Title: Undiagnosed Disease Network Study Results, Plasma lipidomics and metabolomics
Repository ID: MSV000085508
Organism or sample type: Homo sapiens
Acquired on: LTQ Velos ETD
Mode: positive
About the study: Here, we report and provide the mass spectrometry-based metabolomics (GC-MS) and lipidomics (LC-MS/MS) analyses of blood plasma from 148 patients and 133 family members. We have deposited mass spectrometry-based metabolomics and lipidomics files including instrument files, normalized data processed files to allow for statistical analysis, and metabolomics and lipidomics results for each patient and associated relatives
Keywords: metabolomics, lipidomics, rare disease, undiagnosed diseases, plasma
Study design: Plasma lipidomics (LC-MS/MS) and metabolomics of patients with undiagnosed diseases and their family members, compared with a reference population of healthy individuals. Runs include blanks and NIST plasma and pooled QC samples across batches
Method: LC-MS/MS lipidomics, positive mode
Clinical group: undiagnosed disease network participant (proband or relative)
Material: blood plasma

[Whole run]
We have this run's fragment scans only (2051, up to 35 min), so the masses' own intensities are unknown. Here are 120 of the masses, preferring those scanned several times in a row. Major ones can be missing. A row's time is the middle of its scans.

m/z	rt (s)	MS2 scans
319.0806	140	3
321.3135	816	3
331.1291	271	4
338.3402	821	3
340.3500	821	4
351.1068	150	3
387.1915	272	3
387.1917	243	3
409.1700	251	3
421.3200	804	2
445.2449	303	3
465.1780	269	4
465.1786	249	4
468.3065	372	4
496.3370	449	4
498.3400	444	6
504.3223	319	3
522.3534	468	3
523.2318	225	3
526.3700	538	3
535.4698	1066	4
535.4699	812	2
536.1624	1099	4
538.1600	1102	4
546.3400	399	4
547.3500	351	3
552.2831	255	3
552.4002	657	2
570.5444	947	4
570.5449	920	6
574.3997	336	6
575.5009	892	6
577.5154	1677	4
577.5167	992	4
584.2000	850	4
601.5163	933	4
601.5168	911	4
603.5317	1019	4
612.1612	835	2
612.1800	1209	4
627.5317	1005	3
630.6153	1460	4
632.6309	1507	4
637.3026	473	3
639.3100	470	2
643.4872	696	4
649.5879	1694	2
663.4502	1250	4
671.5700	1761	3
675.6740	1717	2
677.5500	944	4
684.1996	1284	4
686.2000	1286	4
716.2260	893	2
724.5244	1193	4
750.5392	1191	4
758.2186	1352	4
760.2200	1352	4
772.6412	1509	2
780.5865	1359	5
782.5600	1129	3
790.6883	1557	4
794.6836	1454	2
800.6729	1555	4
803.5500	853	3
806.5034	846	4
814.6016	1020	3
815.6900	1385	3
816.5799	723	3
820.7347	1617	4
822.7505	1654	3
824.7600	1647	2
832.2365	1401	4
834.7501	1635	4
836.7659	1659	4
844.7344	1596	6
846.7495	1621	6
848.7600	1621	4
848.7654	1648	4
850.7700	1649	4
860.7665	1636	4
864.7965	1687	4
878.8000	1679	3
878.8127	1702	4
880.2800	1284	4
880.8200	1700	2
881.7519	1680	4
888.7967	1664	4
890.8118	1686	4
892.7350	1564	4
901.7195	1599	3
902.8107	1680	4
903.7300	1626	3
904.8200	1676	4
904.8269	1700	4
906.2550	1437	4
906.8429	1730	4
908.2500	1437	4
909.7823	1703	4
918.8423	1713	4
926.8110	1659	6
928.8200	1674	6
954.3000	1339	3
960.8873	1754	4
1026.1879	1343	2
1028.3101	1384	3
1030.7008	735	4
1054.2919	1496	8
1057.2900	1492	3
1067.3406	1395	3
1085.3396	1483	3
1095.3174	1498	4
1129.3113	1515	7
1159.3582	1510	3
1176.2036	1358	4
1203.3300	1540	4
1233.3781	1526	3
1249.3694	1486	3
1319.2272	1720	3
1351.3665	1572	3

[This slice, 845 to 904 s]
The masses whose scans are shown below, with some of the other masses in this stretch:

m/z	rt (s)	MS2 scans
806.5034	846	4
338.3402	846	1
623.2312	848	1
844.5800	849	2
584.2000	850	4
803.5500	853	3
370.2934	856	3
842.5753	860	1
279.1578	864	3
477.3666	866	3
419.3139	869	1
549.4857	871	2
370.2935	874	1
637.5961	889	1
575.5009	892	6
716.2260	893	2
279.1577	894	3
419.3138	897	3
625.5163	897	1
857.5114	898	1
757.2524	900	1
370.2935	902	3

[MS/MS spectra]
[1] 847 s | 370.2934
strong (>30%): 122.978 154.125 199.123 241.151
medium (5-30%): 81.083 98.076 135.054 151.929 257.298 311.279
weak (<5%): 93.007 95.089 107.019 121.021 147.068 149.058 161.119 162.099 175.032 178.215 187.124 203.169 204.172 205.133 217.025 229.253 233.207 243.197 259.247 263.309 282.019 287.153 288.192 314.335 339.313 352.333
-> Ion formula probably C21H40NO4+. This scan alone may not settle the call. Some main peaks are unassigned, so the spectrum may be mixed.

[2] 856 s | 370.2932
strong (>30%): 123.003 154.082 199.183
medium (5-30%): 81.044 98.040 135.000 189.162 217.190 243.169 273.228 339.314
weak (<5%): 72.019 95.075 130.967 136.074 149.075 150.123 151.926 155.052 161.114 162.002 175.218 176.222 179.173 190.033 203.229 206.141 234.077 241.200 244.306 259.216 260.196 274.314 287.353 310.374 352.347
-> Ion formula probably C21H40NO4+. This scan alone may not settle the call. Some main peaks are unassigned, so the spectrum may be mixed.

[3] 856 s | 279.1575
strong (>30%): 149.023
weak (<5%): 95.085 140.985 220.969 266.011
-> Ion C16H23O4+, likely [M+H]+ of C16H22O4; structure open. Estimated probability 0.93. Likely class: Benzene and substituted derivatives.
Annotated peaks: 149.023: C8H5O3+

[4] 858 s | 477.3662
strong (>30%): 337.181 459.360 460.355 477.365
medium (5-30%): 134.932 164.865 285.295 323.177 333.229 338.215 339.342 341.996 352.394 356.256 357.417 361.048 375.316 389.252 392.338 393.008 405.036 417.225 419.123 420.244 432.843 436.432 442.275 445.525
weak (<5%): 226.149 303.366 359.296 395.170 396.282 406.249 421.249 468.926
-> Ion formula probably C28H49N2O4+. This scan alone may not settle the call. Some main peaks are unassigned, so the spectrum may be mixed.

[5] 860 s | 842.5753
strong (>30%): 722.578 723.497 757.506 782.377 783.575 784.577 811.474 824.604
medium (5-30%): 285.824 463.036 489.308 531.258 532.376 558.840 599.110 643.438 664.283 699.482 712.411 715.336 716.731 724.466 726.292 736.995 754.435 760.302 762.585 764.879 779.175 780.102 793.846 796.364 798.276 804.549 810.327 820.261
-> Ion formula probably C50H76N5O6+. Another ion of the same compound would help confirm this.

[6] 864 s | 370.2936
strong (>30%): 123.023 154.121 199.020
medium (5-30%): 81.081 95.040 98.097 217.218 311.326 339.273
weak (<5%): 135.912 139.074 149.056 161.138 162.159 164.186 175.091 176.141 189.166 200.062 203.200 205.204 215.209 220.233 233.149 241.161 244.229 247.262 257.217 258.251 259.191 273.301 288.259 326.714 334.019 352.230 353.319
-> Ion formula probably C21H40NO4+. This scan alone may not settle the call.

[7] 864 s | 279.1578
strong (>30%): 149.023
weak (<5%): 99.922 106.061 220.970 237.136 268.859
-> Ion C16H23O4+, likely [M+H]+ of C16H22O4; structure open. Estimated probability 0.92.
Possible structures for C16H22O4 [M+H]+ (probability): Diisobutyl phthalate, CC(C)COC(=O)c1ccccc1C(=O)OCC(C)C: 0.29 | Dibutyl phthalate, CCCCOC(=O)c1ccccc1C(=O)OCCCC: 0.08 | Octyl hydrogen phthalate, CCCCCCCCOC(=O)c1ccccc1C(=O)O: 0.07 | other: 0.56
Annotated peaks: 149.023: C8H5O3+

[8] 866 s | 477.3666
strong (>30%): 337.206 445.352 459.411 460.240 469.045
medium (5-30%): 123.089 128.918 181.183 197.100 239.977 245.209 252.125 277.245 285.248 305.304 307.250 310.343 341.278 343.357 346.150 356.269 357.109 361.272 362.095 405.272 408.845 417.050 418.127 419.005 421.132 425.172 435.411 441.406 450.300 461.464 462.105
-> Ion formula probably C28H49N2O4+. This scan alone may not settle the call. Some main peaks are unassigned, so the spectrum may be mixed.

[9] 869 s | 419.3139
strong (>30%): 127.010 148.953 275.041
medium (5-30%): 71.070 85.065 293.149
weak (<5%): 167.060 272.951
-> Composition C26H43O4+; not identified further. This scan alone may not settle the call. Some main peaks are unassigned, so the spectrum may be mixed.

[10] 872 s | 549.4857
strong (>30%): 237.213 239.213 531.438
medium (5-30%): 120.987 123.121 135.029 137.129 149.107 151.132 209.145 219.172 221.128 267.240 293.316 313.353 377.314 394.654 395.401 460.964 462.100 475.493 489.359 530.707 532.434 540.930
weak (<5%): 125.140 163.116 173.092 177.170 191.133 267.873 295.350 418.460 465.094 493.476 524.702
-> Composition C35H65O4+; not identified further. This scan alone may not settle the call. Some main peaks are unassigned, so the spectrum may be mixed.

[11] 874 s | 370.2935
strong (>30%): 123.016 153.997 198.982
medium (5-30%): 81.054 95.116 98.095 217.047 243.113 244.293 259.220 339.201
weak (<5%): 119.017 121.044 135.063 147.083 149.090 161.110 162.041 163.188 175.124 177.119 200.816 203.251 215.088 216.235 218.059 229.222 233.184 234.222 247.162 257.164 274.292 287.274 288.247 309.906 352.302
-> Ion formula probably C21H40NO4+. Some main peaks are unassigned, so the spectrum may be mixed.

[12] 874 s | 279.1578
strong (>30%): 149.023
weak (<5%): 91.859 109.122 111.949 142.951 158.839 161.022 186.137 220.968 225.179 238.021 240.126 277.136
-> Ion C16H23O4+, likely [M+H]+ of C16H22O4; structure open. Estimated probability 0.84. Likely class: Benzene and substituted derivatives.
Possible structures for C16H22O4 [M+H]+ (probability): Diisobutyl phthalate, CC(C)COC(=O)c1ccccc1C(=O)OCC(C)C: 0.11 | Dibutyl phthalate, CCCCOC(=O)c1ccccc1C(=O)OCCCC: 0.10 | Octyl hydrogen phthalate, CCCCCCCCOC(=O)c1ccccc1C(=O)O: 0.07 | other: 0.72
Annotated peaks: 149.023: C8H5O3+

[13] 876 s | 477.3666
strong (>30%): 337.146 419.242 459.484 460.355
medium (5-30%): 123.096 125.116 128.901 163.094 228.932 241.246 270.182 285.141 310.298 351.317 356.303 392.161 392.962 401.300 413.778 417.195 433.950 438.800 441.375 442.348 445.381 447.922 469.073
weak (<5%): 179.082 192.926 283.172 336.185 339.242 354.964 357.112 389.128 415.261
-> Ion formula probably C28H49N2O4+. This scan alone may not settle the call. Some main peaks are unassigned, so the spectrum may be mixed.

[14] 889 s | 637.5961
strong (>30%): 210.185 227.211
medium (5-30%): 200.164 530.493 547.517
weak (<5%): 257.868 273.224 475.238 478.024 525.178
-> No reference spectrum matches. Ranked ion formulas (unconfirmed): C38H77N4O3+, score 0.16.

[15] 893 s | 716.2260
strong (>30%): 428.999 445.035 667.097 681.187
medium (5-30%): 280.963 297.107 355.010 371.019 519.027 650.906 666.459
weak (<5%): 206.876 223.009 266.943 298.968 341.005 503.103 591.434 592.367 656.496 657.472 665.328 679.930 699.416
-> Likely siloxane background ion. This scan alone may not settle the call. Estimated probability 0.93.

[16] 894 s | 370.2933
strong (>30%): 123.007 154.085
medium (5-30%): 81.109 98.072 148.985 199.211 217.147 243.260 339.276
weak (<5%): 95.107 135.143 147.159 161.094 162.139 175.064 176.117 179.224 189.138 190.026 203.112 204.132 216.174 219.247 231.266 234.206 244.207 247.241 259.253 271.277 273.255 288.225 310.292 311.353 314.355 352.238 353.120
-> Ion formula probably C21H40NO4+. Estimated probability 0.79.
Annotated peaks: 154.085: C8H12NO2+

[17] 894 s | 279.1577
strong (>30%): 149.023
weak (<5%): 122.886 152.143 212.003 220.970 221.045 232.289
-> Ion C16H23O4+, likely [M+H]+ of C16H22O4; structure open. Estimated probability 0.86. Likely class: Benzene and substituted derivatives.
Possible structures for C16H22O4 [M+H]+ (probability): Dibutyl phthalate, CCCCOC(=O)c1ccccc1C(=O)OCCCC: 0.29 | Diisobutyl phthalate, CC(C)COC(=O)c1ccccc1C(=O)OCC(C)C: 0.08 | Octyl hydrogen phthalate, CCCCCCCCOC(=O)c1ccccc1C(=O)O: 0.07 | other: 0.56
Annotated peaks: 149.023: C8H5O3+

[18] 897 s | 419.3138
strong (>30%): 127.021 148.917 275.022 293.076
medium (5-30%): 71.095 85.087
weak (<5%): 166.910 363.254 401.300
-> Composition C26H43O4+; not identified further. This scan alone may not settle the call. Some main peaks are unassigned, so the spectrum may be mixed.

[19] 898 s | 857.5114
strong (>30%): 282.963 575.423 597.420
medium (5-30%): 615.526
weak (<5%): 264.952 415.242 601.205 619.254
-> Ion C43H79NaO13P+, likely [M+Na]+ of C43H79O13P; structure open. Estimated probability 0.88. Likely class: Glycerophospholipids. This scan alone may not settle the call.
Annotated peaks: 575.423: C35H60O4P+

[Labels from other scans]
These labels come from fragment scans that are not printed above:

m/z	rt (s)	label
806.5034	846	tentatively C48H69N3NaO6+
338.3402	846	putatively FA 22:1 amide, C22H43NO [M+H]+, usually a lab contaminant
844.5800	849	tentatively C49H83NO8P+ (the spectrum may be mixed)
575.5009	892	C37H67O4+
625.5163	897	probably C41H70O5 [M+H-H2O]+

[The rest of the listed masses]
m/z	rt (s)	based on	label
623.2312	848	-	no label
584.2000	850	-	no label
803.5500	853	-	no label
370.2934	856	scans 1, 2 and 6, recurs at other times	tentatively C21H40NO4+ (the spectrum may be mixed) (perhaps background, or a peak's tail)
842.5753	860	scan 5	tentatively C50H76N5O6+
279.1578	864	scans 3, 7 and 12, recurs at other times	probably C16H22O4 [M+H]+ (perhaps background, or a peak's tail)
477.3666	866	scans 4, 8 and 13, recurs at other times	tentatively C28H49N2O4+ (the spectrum may be mixed) (perhaps background, or a peak's tail)
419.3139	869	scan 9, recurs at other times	probably C26H43O4+ (the spectrum may be mixed) (perhaps background, or a peak's tail)
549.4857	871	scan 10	probably C35H65O4+ (the spectrum may be mixed)
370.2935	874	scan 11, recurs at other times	tentatively C21H40NO4+ (the spectrum may be mixed) (perhaps background, or a peak's tail)
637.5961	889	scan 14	no label
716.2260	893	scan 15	probably a siloxane background ion
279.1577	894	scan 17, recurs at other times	probably C16H22O4 [M+H]+ (perhaps background, or a peak's tail)
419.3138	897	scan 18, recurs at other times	probably C26H43O4+ (the spectrum may be mixed) (perhaps background, or a peak's tail)
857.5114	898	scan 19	probably C43H79O13P [M+Na]+
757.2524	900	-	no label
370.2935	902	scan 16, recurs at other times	tentatively C21H40NO4+ (perhaps background, or a peak's tail)